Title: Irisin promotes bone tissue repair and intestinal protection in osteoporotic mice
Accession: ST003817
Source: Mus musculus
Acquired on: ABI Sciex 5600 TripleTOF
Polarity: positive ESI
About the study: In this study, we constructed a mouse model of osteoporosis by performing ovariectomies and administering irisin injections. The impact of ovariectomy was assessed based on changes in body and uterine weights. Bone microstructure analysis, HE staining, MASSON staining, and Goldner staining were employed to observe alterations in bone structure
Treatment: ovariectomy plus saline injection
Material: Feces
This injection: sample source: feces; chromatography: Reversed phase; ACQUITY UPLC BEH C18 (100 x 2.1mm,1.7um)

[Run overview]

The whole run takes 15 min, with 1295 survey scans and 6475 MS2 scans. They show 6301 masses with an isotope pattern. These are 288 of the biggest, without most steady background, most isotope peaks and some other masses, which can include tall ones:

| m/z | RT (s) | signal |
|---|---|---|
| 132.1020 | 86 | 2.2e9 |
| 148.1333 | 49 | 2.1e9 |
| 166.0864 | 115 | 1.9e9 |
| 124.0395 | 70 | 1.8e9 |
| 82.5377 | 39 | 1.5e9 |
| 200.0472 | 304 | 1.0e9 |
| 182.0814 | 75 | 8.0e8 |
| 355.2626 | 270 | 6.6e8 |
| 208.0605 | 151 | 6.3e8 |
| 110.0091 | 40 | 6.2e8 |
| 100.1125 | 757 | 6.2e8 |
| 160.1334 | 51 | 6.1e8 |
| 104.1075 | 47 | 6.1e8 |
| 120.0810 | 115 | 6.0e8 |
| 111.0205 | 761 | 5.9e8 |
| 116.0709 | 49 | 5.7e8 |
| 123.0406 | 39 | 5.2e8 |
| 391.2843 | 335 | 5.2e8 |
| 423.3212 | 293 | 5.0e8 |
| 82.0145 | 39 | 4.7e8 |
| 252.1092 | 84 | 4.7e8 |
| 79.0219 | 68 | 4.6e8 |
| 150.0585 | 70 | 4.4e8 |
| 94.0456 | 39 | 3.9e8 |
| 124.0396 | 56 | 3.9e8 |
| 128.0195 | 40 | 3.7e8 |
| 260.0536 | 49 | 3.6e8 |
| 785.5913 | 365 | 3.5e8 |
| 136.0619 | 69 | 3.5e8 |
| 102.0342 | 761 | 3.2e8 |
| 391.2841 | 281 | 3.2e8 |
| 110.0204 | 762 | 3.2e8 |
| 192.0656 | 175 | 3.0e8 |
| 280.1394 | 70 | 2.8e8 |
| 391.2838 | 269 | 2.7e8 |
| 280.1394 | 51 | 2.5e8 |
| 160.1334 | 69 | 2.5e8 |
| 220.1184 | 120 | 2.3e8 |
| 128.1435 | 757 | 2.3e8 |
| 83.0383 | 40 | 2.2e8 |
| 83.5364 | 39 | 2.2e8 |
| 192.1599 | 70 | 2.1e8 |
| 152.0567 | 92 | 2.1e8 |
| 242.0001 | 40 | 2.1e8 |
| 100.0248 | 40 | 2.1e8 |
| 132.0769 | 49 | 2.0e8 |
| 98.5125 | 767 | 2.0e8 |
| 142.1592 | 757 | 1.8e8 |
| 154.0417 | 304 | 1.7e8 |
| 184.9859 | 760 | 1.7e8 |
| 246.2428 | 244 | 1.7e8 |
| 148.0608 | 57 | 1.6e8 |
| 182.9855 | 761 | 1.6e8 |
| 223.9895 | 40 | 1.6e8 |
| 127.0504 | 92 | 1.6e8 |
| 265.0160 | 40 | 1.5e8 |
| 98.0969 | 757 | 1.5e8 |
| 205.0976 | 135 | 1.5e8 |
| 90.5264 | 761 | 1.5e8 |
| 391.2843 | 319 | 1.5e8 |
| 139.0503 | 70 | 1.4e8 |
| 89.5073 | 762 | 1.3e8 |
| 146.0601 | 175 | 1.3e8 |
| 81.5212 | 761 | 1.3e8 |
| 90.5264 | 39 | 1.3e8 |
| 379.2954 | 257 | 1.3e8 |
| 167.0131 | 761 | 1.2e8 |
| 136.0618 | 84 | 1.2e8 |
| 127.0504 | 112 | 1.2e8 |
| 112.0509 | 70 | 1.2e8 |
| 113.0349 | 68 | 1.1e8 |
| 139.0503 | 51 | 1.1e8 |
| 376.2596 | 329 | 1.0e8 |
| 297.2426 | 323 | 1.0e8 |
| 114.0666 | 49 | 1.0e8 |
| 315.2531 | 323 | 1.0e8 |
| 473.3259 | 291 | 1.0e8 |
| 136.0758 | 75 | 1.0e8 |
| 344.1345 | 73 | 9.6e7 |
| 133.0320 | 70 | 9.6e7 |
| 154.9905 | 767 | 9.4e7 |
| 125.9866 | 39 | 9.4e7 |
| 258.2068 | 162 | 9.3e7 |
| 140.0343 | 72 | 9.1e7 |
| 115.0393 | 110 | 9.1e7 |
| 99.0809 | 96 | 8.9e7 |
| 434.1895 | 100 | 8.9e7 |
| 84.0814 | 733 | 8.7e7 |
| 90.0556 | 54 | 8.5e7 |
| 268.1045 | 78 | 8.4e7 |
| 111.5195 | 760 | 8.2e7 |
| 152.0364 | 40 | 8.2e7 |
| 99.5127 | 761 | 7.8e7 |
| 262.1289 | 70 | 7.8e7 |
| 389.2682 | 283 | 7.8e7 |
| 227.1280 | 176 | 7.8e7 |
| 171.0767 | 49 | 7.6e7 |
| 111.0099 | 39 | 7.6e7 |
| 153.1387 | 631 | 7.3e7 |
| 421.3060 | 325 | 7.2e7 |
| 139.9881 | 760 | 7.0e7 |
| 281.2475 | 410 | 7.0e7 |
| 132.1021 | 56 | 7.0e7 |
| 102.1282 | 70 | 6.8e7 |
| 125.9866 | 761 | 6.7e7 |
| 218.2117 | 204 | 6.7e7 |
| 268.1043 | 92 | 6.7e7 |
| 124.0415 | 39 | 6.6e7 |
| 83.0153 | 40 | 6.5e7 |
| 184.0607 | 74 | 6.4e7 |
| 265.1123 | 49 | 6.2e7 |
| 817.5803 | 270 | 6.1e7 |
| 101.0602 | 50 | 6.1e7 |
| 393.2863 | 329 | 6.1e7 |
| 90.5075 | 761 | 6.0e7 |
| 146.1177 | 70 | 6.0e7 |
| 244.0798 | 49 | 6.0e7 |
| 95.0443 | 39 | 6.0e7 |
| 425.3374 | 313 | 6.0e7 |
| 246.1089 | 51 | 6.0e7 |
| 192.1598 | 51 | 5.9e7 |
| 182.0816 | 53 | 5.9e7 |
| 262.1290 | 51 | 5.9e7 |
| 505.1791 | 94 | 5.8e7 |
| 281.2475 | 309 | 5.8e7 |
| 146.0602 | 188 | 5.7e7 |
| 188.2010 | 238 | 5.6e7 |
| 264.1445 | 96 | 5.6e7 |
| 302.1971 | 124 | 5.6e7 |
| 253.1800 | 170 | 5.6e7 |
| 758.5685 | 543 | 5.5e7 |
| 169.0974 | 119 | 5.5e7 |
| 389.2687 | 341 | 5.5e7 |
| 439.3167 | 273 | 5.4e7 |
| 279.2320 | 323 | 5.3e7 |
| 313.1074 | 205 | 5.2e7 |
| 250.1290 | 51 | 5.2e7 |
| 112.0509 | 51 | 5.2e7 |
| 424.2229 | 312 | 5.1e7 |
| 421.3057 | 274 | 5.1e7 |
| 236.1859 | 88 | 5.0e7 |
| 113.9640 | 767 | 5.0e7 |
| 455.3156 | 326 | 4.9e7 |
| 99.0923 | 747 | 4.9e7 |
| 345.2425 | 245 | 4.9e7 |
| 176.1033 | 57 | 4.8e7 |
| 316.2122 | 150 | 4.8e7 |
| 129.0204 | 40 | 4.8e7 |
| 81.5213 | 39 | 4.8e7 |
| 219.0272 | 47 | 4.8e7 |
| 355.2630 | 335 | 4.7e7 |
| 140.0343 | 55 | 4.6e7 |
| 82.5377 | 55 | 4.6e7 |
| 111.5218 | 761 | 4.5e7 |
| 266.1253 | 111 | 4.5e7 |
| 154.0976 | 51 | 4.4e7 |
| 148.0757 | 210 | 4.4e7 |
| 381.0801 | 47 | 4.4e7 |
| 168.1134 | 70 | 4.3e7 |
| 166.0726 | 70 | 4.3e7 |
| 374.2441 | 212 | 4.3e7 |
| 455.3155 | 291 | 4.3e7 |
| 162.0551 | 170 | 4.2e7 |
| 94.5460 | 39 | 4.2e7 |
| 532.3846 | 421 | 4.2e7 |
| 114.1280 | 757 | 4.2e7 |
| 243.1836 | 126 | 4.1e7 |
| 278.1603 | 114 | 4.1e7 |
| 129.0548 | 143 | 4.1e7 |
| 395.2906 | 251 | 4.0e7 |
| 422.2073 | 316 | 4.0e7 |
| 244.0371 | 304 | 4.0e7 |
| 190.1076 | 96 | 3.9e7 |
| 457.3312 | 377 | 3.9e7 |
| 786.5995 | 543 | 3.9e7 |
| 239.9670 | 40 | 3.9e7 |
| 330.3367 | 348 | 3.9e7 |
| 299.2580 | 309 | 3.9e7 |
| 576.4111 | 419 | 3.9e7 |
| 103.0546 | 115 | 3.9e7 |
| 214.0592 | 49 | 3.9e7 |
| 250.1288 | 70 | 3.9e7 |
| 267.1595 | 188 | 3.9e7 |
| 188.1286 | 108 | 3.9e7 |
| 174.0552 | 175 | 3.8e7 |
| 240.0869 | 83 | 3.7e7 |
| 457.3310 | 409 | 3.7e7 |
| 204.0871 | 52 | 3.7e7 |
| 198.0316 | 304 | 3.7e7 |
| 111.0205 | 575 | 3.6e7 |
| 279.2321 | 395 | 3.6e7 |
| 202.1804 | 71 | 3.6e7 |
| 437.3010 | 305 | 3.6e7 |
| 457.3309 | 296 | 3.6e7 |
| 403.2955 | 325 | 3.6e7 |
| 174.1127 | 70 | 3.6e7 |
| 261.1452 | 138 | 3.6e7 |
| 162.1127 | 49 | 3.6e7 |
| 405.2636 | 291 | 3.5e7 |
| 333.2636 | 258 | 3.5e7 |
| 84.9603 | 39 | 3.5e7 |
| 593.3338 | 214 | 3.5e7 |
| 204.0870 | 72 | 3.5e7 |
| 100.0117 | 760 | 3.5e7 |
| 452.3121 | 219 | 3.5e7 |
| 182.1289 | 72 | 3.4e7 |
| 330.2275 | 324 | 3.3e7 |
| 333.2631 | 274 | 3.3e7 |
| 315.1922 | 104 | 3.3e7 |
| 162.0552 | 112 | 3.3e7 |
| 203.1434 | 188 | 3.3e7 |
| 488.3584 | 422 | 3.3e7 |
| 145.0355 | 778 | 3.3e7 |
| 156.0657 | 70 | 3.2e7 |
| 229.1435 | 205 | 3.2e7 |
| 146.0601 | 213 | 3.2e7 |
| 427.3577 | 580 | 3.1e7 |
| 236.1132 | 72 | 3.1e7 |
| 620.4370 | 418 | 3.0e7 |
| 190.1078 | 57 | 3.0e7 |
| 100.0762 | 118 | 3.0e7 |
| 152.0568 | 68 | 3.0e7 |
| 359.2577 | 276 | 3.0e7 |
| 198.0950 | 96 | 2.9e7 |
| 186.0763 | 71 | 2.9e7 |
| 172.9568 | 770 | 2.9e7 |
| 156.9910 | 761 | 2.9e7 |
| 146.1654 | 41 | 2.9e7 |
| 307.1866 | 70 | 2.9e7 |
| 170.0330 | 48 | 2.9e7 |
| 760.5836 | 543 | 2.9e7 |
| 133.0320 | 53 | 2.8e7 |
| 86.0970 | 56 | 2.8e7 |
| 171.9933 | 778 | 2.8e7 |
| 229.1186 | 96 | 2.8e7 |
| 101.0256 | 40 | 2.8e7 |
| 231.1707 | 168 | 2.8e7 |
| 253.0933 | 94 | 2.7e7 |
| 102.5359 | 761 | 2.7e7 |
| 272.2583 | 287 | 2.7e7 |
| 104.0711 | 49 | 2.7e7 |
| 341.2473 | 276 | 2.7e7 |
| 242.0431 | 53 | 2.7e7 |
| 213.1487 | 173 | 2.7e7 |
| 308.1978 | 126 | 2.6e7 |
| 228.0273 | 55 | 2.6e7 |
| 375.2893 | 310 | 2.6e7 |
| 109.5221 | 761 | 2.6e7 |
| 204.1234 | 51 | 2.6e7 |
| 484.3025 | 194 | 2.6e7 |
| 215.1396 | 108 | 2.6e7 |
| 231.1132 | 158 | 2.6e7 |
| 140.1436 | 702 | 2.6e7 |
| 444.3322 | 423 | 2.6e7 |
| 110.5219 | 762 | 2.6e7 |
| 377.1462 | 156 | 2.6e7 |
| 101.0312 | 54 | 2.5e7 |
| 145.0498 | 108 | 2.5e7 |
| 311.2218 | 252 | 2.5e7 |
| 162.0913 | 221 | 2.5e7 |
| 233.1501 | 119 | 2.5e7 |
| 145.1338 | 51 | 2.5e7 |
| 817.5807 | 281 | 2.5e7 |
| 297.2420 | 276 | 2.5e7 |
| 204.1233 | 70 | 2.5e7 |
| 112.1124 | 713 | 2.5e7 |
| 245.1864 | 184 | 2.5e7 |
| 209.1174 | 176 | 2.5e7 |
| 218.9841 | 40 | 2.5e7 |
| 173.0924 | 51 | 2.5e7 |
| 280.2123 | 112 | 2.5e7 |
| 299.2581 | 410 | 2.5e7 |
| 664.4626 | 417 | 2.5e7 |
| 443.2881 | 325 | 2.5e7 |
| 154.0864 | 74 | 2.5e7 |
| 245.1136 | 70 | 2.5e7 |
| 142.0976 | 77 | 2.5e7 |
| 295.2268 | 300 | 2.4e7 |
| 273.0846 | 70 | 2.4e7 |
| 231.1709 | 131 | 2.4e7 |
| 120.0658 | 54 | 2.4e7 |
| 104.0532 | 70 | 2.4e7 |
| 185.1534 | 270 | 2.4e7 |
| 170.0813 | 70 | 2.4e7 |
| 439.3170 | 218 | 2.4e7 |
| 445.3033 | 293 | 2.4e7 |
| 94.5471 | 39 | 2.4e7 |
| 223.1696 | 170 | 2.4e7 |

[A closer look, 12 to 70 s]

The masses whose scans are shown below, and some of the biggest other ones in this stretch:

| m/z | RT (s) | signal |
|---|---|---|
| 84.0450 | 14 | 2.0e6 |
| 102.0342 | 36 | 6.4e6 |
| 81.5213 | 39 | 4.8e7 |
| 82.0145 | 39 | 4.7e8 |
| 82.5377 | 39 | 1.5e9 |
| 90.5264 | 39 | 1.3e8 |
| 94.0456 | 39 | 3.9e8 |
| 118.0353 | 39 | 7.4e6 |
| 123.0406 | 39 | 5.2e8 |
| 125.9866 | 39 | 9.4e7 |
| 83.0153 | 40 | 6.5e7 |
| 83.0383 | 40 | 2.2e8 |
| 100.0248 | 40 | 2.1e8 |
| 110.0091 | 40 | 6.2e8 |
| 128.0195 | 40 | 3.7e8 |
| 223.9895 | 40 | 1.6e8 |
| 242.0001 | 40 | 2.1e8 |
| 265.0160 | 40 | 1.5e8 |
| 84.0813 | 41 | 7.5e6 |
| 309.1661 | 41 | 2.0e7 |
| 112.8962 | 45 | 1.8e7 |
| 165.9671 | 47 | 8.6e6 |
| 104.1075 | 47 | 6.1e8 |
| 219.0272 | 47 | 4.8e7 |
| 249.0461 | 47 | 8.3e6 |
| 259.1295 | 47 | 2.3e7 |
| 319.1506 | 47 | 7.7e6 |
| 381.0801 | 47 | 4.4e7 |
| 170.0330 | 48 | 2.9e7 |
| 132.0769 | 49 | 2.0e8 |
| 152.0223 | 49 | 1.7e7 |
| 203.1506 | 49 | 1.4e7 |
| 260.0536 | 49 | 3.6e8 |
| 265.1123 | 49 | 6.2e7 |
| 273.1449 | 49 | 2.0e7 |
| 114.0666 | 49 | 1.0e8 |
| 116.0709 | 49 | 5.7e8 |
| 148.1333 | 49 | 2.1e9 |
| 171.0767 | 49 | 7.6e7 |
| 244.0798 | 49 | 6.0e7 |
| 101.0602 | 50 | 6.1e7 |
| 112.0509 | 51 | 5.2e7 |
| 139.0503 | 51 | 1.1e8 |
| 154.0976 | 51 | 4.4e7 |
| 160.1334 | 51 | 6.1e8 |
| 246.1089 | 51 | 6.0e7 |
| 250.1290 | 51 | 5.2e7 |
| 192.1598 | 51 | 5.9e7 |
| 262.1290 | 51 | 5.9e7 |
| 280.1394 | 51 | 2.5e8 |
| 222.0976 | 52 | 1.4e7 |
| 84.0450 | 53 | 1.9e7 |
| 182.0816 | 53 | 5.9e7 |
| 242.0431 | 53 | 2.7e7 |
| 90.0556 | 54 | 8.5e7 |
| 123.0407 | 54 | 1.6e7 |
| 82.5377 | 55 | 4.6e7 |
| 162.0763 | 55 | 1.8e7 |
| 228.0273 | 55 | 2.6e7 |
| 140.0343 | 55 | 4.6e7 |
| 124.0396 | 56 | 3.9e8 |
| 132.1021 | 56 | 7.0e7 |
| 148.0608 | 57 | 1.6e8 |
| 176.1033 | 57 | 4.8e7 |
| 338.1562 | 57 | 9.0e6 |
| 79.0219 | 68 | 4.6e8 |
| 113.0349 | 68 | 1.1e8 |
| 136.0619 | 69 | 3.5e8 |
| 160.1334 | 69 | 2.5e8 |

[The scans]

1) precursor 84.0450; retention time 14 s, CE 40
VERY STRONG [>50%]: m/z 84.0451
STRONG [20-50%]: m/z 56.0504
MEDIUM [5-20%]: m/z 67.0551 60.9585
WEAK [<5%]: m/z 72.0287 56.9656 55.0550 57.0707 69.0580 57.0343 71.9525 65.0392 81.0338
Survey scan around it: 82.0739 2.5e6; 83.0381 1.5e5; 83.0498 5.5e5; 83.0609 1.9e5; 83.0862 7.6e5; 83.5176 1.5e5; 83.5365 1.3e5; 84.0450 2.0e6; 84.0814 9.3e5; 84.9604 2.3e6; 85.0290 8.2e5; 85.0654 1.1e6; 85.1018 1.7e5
Losses from the precursor: CO to 56.0504. By mass alone: 57.0343 C3H5O+, 56.0504 C3H6N+.

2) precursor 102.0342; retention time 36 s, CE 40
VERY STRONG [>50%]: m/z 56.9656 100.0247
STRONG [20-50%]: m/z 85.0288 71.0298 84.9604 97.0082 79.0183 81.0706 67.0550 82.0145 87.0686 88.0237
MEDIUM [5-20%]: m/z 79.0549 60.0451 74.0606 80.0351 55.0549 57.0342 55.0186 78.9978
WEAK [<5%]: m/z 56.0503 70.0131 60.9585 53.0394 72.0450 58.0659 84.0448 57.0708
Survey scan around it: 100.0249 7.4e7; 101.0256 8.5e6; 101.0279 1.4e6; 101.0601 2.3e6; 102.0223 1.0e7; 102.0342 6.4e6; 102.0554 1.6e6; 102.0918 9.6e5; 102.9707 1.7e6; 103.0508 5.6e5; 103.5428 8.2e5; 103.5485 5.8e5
Unknown. The spectrum may be mixed.

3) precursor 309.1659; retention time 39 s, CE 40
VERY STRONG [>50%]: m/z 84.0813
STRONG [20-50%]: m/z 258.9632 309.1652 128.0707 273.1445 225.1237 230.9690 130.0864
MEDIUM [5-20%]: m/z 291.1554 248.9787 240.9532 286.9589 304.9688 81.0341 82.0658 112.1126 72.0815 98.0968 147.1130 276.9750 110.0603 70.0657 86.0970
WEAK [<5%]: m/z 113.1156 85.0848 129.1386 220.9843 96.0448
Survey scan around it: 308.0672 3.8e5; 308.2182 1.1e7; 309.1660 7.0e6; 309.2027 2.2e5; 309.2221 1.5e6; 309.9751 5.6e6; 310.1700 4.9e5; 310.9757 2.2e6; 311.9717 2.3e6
Tentatively fructosyl-lysine, NC(CCCCNCC(=O)C(O)C(O)C(O)CO)C(=O)O (C12H24N2O7, [M+H]+). Class: Carboxylic acids and derivatives.
Annotated peaks:
- 309.1652 = C12H25N2O7+ precursor
- 291.1554 = C12H23N2O6+ (H2O lost)
- 273.1445 = C12H21N2O5+ (2 H2O lost)
- 225.1237 = C11H17N2O3+
- 147.1130 = C6H15N2O2+ (C6H10O5 lost)
- 130.0864 = C6H12NO2+ (C6H13NO5 lost)
- 129.1386 = C7H17N2+ (C5H8O7 lost)
- 128.0707 = C6H10NO2+ (C6H15NO5 lost)
- 112.1126 = C7H14N+ (C5H11NO7 lost)
- 110.0603 = C6H8NO+
- 98.0968 = C6H12N+
- 86.0970 = C5H12N+
- 84.0813 = C5H10N+
- 82.0658 = C5H8N+
- 81.0341 = C5H5O+
- 72.0815 = C4H10N+
- 70.0657 = C4H8N+
Structure candidates for C12H24N2O7 [M+H]+, most likely first:
- fructosyl-lysine, NC(CCCCNCC(=O)C(O)C(O)C(O)CO)C(=O)O 64%
- not listed 36%

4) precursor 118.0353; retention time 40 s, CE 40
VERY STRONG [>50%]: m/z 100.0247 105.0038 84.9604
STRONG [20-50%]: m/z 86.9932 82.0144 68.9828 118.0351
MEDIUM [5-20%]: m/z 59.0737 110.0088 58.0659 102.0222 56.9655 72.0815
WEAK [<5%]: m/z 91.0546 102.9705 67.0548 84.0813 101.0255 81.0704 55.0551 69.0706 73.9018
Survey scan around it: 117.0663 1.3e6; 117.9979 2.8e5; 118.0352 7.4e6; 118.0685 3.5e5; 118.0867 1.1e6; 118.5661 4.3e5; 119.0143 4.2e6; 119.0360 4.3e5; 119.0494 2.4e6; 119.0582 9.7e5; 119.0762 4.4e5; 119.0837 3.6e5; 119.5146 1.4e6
Losses from the precursor: H2O to 100.0247, CH5N to 86.9932, 2 H2O to 82.0144.

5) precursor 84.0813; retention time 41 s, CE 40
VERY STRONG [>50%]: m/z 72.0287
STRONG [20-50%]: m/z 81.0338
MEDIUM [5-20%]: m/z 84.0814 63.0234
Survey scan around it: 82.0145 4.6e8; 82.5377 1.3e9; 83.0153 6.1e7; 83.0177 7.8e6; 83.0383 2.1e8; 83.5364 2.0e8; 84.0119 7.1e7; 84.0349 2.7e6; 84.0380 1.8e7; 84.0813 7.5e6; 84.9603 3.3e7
Composition C5H10N+; not identified further. May be an in-source fragment. Some main peaks are unassigned, so the spectrum may be mixed. The spectrum may be mixed.

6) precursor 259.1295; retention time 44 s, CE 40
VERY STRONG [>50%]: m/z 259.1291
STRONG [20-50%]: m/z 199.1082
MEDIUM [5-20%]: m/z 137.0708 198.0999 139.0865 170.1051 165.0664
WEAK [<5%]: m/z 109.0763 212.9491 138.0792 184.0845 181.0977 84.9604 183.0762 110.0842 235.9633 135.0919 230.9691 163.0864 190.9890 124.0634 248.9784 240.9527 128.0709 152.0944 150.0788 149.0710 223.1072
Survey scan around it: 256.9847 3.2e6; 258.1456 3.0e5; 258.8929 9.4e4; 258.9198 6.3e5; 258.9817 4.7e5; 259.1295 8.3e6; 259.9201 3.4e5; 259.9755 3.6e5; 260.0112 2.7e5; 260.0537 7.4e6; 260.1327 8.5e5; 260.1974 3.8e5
Losses from the precursor: C2H4O2 to 199.1082. Candidate ion formulas, none certain: C11H19N2O5+, score 0.88. Top candidate: [M+H]+ of C11H18N2O5. If C11H19N2O5+: assigned ions: 199.1082 C9H15N2O3+, 183.0762 C8H11N2O3+, 181.0977 C9H13N2O2+, 165.0664 C8H9N2O2+, 163.0864 C9H11N2O+, 139.0865 C7H11N2O+, 137.0708 C7H9N2O+, 135.0919 C8H11N2+, 109.0763 C6H9N2+.

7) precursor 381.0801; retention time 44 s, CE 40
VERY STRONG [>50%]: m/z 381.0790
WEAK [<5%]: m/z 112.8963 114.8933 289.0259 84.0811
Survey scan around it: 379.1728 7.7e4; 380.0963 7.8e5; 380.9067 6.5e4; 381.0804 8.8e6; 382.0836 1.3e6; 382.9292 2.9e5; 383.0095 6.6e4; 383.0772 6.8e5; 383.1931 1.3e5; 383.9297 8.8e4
Likely inorganic or metal-containing ion.

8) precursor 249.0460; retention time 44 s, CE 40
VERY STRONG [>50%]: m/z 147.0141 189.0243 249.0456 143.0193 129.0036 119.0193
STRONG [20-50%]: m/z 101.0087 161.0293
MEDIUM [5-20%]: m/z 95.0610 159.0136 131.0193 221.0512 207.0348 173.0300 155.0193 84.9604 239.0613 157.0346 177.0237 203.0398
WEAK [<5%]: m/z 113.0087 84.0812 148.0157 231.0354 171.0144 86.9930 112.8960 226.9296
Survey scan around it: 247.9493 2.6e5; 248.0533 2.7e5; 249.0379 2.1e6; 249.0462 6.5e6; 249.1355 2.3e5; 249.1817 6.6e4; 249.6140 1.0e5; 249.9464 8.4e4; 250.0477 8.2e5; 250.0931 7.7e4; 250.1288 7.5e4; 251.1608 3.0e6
Losses from the precursor: CO to 221.0512, C2H4O2 to 189.0243. By mass alone: 95.0610 C5H7N2+.

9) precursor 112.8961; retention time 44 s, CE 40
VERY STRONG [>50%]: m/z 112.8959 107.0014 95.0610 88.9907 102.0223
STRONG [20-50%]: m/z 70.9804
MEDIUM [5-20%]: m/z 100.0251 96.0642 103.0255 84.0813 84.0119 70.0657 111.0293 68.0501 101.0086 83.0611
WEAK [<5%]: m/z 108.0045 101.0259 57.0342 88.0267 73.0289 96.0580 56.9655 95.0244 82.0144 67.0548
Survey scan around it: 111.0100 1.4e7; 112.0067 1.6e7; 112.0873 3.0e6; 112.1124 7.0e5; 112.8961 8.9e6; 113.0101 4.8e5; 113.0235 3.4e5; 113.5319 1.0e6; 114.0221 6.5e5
Unassigned.

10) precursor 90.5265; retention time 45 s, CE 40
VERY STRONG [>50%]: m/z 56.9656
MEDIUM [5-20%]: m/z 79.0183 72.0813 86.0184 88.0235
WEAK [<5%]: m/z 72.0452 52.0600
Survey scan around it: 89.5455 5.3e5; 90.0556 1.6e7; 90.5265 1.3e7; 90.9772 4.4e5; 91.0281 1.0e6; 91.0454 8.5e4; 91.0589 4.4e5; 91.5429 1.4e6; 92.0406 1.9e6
No annotation. The spectrum may be mixed.

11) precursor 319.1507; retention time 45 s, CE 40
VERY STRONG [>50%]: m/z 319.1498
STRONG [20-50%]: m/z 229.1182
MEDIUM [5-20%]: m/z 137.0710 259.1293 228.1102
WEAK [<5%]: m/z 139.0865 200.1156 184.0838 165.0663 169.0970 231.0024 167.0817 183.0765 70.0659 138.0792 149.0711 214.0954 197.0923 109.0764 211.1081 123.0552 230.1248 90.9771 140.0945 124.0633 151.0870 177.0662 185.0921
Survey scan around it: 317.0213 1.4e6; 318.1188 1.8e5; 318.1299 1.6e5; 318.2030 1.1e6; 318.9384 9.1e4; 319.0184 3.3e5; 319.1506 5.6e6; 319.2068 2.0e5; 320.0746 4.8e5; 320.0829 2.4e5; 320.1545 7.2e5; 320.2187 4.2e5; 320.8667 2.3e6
Losses from the precursor: C2H4O2 to 259.1293. Candidate ion formulas, none certain: C13H23N2O7+, score 0.89. Top candidate: [M+H]+ of C13H22N2O7. If C13H23N2O7+: peaks explained: 259.1293 C11H19N2O5+, 229.1182 C10H17N2O4+, 211.1081 C10H15N2O3+, 197.0923 C9H13N2O3+, 185.0921 C8H13N2O3+, 183.0765 C8H11N2O3+, 169.0970 C8H13N2O2+, 167.0817 C8H11N2O2+, 165.0663 C8H9N2O2+, 151.0870 C8H11N2O+, 149.0711 C8H9N2O+, 139.0865 C7H11N2O+, 137.0710 C7H9N2O+, 123.0552 C6H7N2O+, 109.0764 C6H9N2+, 70.0659 C4H8N+.

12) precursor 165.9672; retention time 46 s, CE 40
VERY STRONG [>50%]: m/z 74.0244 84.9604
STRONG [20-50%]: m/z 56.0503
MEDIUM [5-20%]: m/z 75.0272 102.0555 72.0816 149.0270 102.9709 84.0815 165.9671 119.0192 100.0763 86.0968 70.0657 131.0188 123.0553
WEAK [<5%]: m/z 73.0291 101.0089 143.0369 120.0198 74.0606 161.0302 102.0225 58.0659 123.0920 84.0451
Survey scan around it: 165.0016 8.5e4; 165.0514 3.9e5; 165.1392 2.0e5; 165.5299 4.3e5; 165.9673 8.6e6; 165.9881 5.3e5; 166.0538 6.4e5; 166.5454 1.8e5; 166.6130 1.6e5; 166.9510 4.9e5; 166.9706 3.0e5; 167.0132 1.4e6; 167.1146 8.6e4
Unknown.

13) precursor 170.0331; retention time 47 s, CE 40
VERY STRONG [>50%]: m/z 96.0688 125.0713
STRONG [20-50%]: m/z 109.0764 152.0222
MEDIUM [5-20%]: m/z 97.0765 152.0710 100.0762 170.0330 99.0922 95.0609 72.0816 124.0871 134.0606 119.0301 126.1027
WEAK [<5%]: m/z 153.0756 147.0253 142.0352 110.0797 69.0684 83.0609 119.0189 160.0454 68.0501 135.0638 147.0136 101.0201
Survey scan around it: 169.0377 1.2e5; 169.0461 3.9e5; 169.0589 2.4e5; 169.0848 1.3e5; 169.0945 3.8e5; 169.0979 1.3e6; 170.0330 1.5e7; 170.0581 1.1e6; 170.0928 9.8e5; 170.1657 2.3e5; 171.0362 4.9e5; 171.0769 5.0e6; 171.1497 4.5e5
Composition C4H9KN3O2+; not identified further. Another ion of the same compound would help confirm this. Some main peaks are unassigned, so the spectrum may be mixed.

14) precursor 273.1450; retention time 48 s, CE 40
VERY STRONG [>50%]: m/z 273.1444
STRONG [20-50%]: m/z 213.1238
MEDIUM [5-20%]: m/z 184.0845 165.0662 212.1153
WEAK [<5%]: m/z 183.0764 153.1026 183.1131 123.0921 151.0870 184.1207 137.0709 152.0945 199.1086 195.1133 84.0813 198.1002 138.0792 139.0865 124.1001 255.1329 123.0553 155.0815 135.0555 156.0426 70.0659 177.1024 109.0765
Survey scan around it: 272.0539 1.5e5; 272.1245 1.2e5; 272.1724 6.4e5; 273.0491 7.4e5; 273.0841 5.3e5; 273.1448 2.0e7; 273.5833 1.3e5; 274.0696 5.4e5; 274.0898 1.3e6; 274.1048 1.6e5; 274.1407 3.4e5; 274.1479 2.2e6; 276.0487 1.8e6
Ion formula probably C12H21N2O5+.
Annotated peaks:
- 273.1444 = C12H21N2O5+ precursor
- 213.1238 = C10H17N2O3+ (C2H4O2 lost)
- 212.1153 = C10H16N2O3+•
- 199.1086 = C9H15N2O3+ (C3H6O2 lost)
- 195.1133 = C10H15N2O2+ (C2H6O3 lost)
- 184.0845 = C8H12N2O3+•
- 183.1131 = C9H15N2O2+ (C3H6O3 lost)
- 183.0764 = C8H11N2O3+ (C4H10O2 lost)
- 153.1026 = C8H13N2O+ (C4H8O4 lost)
- 151.0870 = C8H11N2O+ (C4H10O4 lost)
- 137.0709 = C7H9N2O+ (C5H12O4 lost)
- 123.0921 = C7H11N2+ (C5H10O5 lost)
- 84.0813 = C5H10N+ (C7H11NO5 lost)

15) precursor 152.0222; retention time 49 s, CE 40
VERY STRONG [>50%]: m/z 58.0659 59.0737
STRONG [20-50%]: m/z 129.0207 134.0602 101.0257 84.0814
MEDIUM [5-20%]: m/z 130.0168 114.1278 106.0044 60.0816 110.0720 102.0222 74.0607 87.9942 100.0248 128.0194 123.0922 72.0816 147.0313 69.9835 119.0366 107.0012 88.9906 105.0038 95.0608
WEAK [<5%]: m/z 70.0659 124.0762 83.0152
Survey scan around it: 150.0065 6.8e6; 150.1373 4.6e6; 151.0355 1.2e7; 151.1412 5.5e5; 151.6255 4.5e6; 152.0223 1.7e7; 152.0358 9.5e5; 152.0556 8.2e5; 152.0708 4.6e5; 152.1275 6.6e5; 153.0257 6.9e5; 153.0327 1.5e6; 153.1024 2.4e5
Elutes with scan 13, which has this ion among its fragments, so it may be a piece broken off in the ion source. Without that clue: Composition C4H7KN3O+; not identified further. Another ion of the same compound would help confirm this. Some main peaks are unassigned, so the spectrum may be mixed.

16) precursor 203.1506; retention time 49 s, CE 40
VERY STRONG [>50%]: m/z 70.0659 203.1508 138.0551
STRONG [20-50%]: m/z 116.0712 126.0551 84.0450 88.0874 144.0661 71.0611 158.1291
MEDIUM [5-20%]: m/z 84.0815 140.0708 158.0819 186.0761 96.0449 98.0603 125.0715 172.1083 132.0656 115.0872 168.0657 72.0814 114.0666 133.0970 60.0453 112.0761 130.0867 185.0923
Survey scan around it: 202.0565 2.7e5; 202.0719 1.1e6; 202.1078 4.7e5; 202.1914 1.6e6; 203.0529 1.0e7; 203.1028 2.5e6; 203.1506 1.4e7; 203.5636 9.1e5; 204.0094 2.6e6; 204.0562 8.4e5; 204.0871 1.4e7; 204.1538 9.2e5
Likely formula C8H18N4O2 ([M+H]+, ion C8H19N4O2+). Class: Carboxylic acids and derivatives. The spectrum may be mixed.
Annotated peaks:
- 203.1508 = C8H19N4O2+ precursor
- 172.1083 = C7H14N3O2+ (CH5N lost)
- 158.1291 = C7H16N3O+ (CH3NO lost)
- 133.0970 = C5H13N2O2+ (C3H6N2 lost)
- 130.0867 = C6H12NO2+ (C2H7N3 lost)
- 125.0715 = C6H9N2O+
- 116.0712 = C5H10NO2+ (C3H9N3 lost)
- 115.0872 = C5H11N2O+ (C3H8N2O lost)
- 114.0666 = C4H8N3O+ (C4H11NO lost)
- 112.0761 = C6H10NO+ (C2H9N3O lost)
- 98.0603 = C5H8NO+ (C3H11N3O lost)
- 96.0449 = C5H6NO+
- 88.0874 = C3H10N3+ (C5H9NO2 lost)
- 84.0815 = C5H10N+ (C3H9N3O2 lost)
- 84.0450 = C4H6NO+ (C4H13N3O lost)
- 72.0814 = C4H10N+ (C4H9N3O2 lost)
- 71.0611 = C3H7N2+ (C5H12N2O2 lost)
- 70.0659 = C4H8N+ (C4H11N3O2 lost)
- 60.0453 = C2H6NO+ (C6H13N3O lost)
Structure candidates for C8H18N4O2 [M+H]+, most likely first:
- Symmetric dimethylarginine, CN=C(NC)NCCCC(N)C(=O)O 27%
- not listed 73%

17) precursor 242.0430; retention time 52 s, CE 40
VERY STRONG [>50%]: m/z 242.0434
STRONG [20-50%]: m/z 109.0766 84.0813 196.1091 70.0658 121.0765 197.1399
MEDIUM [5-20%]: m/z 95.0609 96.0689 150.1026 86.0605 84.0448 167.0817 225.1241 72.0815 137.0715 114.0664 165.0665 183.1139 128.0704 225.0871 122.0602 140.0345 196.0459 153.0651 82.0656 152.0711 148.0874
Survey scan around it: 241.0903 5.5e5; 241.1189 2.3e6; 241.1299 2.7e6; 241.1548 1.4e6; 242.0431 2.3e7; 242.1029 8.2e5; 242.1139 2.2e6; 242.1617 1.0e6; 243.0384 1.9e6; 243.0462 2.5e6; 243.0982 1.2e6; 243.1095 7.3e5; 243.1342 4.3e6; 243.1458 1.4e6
Composition C8H13KNO5+; not identified further. Another ion of the same compound would help confirm this.

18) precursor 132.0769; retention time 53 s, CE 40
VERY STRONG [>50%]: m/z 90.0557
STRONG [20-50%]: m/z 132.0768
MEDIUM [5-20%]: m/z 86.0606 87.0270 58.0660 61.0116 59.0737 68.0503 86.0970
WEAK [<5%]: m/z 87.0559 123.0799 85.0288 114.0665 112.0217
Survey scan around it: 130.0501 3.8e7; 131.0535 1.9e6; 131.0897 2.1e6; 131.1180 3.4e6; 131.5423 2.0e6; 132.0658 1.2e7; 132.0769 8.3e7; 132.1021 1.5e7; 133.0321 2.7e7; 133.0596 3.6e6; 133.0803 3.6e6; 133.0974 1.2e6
Level 3: C4H9N3O2 | [M+H]+ | Creatine or isomer | CN(CC(=O)O)C(=N)N. Compound class: Organic acids and derivatives / Carboxylic acids and derivatives.
Annotated peaks:
- 132.0768 = C4H10N3O2+ precursor
- 114.0665 = C4H8N3O+ (H2O lost)
- 90.0557 = C3H8NO2+ (CH2N2 lost)
- 87.0559 = C3H7N2O+ (CH3NO lost)
- 58.0660 = C3H8N+ (CH2N2O2 lost)

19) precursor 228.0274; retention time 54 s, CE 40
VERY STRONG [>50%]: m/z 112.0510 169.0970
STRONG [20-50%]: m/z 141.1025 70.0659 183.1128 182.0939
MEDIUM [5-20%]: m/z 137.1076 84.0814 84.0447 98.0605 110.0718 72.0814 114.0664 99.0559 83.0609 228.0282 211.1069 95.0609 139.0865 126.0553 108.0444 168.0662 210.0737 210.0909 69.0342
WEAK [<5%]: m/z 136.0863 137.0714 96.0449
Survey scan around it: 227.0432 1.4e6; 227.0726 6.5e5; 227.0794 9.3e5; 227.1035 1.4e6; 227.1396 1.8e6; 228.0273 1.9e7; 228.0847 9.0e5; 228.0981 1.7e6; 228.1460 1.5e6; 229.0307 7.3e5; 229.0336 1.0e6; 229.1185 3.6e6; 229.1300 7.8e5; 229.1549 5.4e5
By mass alone: 112.0510 C4H6N3O+, 99.0559 C4H7N2O+, 95.0609 C5H7N2+, 84.0447 C4H6NO+, 83.0609 C4H7N2+, 72.0814 C4H10N+, 70.0659 C4H8N+, 69.0342 C4H5O+. Possible markers: 84.0447 (glutamate or glutamine fragment), 70.0659 (proline immonium).

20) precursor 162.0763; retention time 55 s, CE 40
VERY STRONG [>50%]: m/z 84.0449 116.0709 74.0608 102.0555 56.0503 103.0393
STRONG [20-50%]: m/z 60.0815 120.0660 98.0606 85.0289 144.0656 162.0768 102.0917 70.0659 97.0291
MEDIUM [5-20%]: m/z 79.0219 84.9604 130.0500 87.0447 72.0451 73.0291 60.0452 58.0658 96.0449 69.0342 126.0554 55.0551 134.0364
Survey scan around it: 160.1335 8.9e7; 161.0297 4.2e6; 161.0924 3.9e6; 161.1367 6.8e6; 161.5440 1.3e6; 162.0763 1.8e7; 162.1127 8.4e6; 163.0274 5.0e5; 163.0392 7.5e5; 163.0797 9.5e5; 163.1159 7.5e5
Composition C6H12NO4+; not identified further. This scan alone may not settle the call.
Annotated peaks:
- 162.0768 = C6H12NO4+ precursor
- 144.0656 = C6H10NO3+ (H2O lost)
- 130.0500 = C5H8NO3+ (CH4O lost)
- 126.0554 = C6H8NO2+ (2 H2O lost)
- 120.0660 = C4H10NO3+ (C2H2O lost)
- 116.0709 = C5H10NO2+ (CH2O2 lost)
- 103.0393 = C4H7O3+ (C2H5NO lost)
- 102.0555 = C4H8NO2+ (C2H4O2 lost)
- 98.0606 = C5H8NO+ (CH2O2 + H2O lost)
- 97.0291 = C5H5O2+
- 96.0449 = C5H6NO+
- 87.0447 = C4H7O2+ (C2H5NO2 lost)
- 85.0289 = C4H5O2+ (C2H7NO2 lost)
- 84.0449 = C4H6NO+ (C2H6O3 lost)
- 74.0608 = C3H8NO+ (C3H4O3 lost)
- 73.0291 = C3H5O2+ (C3H7NO2 lost)
- 72.0451 = C3H6NO+ (C3H6O3 lost)
- 70.0659 = C4H8N+ (C2H4O4 lost)
- 69.0342 = C4H5O+ (C2H7NO3 lost)
- 60.0815 = C3H10N+ (C3H2O4 lost)
- 60.0452 = C2H6NO+ (C4H6O3 lost)
- 58.0658 = C3H8N+ (C3H4O4 lost)
- 56.0503 = C3H6N+ (C3H6O4 lost)
- 55.0551 = C4H7+ (C2H5NO4 lost)
Structure candidates, most likely first:
- 3-amino-3-deoxy-glucopyranose, NC1C(O)C(O)OC(CO)C1O as [M+H-H2O]+ 6%
- 6-(aminomethyl)oxane-2,3,4,5-tetrol, NCC1OC(O)C(O)C(O)C1O as [M+H-H2O]+ 4%
- 8-oxa-6-azabicyclo[3.2.1]octane-2,3,4-triol, OC1C2CNC(O2)C(O)C1O as [M+H]+ 4%
- 4-deoxy-4-amino-beta-glucose, NC1C(CO)OC(O)C(O)C1O as [M+H-H2O]+ 3%
- Glucosamine, NC1C(O)OC(CO)C(O)C1O as [M+H-H2O]+ 3%
- not listed 80%

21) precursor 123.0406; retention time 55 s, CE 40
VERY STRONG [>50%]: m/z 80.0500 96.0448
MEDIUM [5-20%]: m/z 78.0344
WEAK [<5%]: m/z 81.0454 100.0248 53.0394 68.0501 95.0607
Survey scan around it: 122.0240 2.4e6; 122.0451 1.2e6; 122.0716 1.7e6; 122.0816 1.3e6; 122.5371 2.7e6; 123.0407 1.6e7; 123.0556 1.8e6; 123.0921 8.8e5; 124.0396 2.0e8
Likely magnesium adduct ion: MgC4H7N2O+. This scan alone may not settle the call.

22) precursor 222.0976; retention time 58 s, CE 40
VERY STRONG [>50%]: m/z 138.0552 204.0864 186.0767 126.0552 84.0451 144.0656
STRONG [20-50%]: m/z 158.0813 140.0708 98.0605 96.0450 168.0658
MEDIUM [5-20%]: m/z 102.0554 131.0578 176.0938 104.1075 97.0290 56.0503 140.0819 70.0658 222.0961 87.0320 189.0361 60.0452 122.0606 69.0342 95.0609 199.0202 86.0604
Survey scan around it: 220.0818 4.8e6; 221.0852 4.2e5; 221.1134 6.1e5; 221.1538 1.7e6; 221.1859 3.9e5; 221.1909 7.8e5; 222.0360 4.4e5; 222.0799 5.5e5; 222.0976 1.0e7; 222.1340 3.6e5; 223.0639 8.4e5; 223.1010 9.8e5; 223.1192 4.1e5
Likely N-acetylglucosamine, CC(=O)NC1C(O)OC(CO)C(O)C1O or a close isomer (C8H15NO6, [M+H]+). Class: Organooxygen compounds.
Annotated peaks:
- 222.0961 = C8H16NO6+ precursor
- 204.0864 = C8H14NO5+ (H2O lost)
- 186.0767 = C8H12NO4+ (2 H2O lost)
- 168.0658 = C8H10NO3+ (3 H2O lost)
- 158.0813 = C7H12NO3+ (CH2O2 + H2O lost)
- 144.0656 = C6H10NO3+ (C2H6O3 lost)
- 140.0708 = C7H10NO2+
- 138.0552 = C7H8NO2+
- 126.0552 = C6H8NO2+
- 122.0606 = C7H8NO+
- 104.1075 = C5H14NO+ (C3H2O5 lost)
- 102.0554 = C4H8NO2+ (C4H8O4 lost)
- 98.0605 = C5H8NO+ (C3H8O5 lost)
- 97.0290 = C5H5O2+
- 96.0450 = C5H6NO+
- 86.0604 = C4H8NO+ (C4H8O5 lost)
- 84.0451 = C4H6NO+ (C4H10O5 lost)
- 70.0658 = C4H8N+ (C4H8O6 lost)
- 69.0342 = C4H5O+ (C4H11NO5 lost)
- 60.0452 = C2H6NO+ (C6H10O5 lost)
- 56.0503 = C3H6N+ (C5H10O6 lost)

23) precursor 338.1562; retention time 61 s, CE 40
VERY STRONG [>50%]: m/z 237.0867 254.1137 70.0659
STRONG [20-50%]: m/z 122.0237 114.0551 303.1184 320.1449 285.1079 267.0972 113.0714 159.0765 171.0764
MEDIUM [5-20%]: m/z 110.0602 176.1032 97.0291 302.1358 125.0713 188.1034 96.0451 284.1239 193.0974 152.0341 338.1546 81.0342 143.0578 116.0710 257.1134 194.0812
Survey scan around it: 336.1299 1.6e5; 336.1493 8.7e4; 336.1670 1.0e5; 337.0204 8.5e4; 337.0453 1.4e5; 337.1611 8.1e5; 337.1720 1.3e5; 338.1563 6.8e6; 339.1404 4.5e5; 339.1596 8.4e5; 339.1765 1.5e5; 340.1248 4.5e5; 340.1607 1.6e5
Likely formula C12H23N3O8 ([M+H]+, ion C12H24N3O8+).
Annotated peaks:
- 338.1546 = C12H24N3O8+ precursor
- 320.1449 = C12H22N3O7+ (H2O lost)
- 303.1184 = C12H19N2O7+ (H2O + NH3 lost)
- 302.1358 = C12H20N3O6+ (2 H2O lost)
- 285.1079 = C12H17N2O6+ (2 H2O + NH3 lost)
- 284.1239 = C12H18N3O5+ (3 H2O lost)
- 257.1134 = C11H17N2O5+
- 254.1137 = C11H16N3O4+
- 194.0812 = C10H12NO3+
- 193.0974 = C10H13N2O2+
- 188.1034 = C7H14N3O3+ (C5H10O5 lost)
- 176.1032 = C6H14N3O3+ (C6H10O5 lost)
- 171.0764 = C7H11N2O3+ (C5H13NO5 lost)
- 159.0765 = C6H11N2O3+ (C6H13NO5 lost)
- 152.0341 = C7H6NO3+
- 125.0713 = C6H9N2O+
- 122.0237 = C6H4NO2+
- 116.0710 = C5H10NO2+
- 114.0551 = C5H8NO2+
- 113.0714 = C5H9N2O+
- 110.0602 = C6H8NO+
- 97.0291 = C5H5O2+
- 96.0451 = C5H6NO+
- 81.0342 = C5H5O+
- 70.0659 = C4H8N+
Structure candidates for C12H23N3O8 [M+H]+, most likely first:
- NC(=O)NCCCC(NCC(=O)C(O)C(O)C(O)CO)C(=O)O (in silico) 12%
- NC(=O)NCCCC(NCC1(O)OC(CO)C(O)C1O)C(=O)O (in silico) 3%
- not listed 85%

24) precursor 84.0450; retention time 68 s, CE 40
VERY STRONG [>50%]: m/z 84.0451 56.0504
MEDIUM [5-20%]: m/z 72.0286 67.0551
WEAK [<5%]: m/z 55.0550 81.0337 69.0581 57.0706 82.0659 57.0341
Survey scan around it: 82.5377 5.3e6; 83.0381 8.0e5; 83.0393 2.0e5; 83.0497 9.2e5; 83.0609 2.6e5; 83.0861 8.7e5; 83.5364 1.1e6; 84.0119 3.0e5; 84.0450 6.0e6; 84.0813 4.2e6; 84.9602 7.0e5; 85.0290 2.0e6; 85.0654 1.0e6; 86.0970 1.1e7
Comes out with scan 22, whose fragments include this mass, so it may be a piece formed before the scan. From this scan alone: Losses from the precursor: CO to 56.0504. By mass alone: 56.0504 C3H6N+. Candidate ion formulas, none certain: C4H6NO+, score 0.20.

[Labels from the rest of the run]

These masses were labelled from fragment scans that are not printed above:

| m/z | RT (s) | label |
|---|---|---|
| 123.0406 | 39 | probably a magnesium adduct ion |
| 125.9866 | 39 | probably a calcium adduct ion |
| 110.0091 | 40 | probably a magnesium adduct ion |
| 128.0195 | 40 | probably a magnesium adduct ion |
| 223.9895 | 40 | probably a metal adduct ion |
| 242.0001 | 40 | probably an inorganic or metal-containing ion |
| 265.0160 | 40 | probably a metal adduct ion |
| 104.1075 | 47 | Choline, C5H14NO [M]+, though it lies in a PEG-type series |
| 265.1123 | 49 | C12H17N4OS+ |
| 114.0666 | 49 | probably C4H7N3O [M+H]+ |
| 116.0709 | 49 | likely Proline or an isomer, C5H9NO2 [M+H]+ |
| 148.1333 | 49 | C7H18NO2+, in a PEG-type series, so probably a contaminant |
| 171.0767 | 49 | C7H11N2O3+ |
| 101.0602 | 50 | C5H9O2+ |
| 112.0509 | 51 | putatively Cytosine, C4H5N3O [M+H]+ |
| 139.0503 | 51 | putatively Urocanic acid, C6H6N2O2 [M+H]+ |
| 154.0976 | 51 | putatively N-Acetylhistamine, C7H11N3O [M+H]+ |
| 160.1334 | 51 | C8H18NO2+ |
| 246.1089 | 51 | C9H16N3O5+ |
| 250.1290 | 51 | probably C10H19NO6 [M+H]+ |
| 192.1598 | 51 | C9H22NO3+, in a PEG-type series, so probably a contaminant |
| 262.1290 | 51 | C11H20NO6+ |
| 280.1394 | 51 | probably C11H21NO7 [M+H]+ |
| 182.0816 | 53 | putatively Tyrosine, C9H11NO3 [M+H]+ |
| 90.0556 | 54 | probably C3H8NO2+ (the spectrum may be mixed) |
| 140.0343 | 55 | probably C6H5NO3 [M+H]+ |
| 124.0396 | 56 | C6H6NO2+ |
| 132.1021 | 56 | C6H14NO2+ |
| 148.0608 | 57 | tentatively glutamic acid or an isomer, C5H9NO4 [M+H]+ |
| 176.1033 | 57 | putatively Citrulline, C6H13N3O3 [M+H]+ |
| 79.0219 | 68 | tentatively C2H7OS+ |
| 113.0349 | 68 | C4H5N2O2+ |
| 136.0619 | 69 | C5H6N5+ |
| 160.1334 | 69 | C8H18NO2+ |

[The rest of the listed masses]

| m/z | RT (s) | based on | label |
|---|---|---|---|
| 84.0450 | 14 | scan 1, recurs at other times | unassigned (perhaps background, or a peak's tail) |
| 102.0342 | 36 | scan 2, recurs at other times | unassigned (perhaps background, or a peak's tail) |
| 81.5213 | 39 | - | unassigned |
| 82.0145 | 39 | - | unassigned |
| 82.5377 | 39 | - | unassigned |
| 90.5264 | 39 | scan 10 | unassigned |
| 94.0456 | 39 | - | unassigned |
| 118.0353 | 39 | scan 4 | unassigned |
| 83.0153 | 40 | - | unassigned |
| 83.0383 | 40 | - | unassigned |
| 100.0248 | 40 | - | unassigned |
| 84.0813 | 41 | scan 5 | probably C5H10N+ (the spectrum may be mixed) |
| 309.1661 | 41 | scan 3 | tentatively fructosyl-lysine, C12H24N2O7 [M+H]+ |
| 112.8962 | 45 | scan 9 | unassigned |
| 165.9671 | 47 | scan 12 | unassigned |
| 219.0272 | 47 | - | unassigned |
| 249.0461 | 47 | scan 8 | unassigned |
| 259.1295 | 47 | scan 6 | unassigned |
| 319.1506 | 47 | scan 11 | unassigned |
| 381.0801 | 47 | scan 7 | probably an inorganic or metal-containing ion |
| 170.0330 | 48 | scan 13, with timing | probably [M+K]+ of the molecule that gives 132.0769 (tentatively Creatine or an isomer) |
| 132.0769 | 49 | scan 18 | tentatively Creatine or an isomer, C4H9N3O2 [M+H]+ |
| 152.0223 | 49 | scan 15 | probably C4H7KN3O+ (the spectrum may be mixed) |
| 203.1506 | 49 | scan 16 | probably C8H18N4O2 [M+H]+ (the spectrum may be mixed) |
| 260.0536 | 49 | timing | probably [M+K]+ of the molecule that gives 222.0976 (likely N-acetylglucosamine or an isomer) |
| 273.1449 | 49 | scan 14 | tentatively C12H21N2O5+ |
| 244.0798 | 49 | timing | probably [M+Na]+ of the molecule that gives 222.0976 (likely N-acetylglucosamine or an isomer) |
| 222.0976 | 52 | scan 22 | likely N-acetylglucosamine or an isomer, C8H15NO6 [M+H]+ |
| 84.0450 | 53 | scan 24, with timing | probably an in-source fragment of the molecule that gives 222.0976 (likely N-acetylglucosamine or an isomer) |
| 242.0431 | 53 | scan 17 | probably C8H13KNO5+ |
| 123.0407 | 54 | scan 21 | probably a magnesium adduct ion |
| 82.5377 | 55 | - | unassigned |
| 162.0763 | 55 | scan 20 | probably C6H12NO4+ |
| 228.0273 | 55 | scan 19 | unassigned |
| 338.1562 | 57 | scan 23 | probably C12H23N3O8 [M+H]+ |

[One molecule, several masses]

- At 49 s, 2 masses probably come from one molecule, tentatively Creatine or an isomer (C4H9N3O2): 132.0769 [M+H]+ and 170.0330 [M+K]+.
- At 52 s, 4 masses probably come from one molecule, likely N-acetylglucosamine or an isomer (C8H15NO6): 222.0976 [M+H]+, 244.0798 [M+Na]+, 260.0536 [M+K]+ and 84.0450 fragment.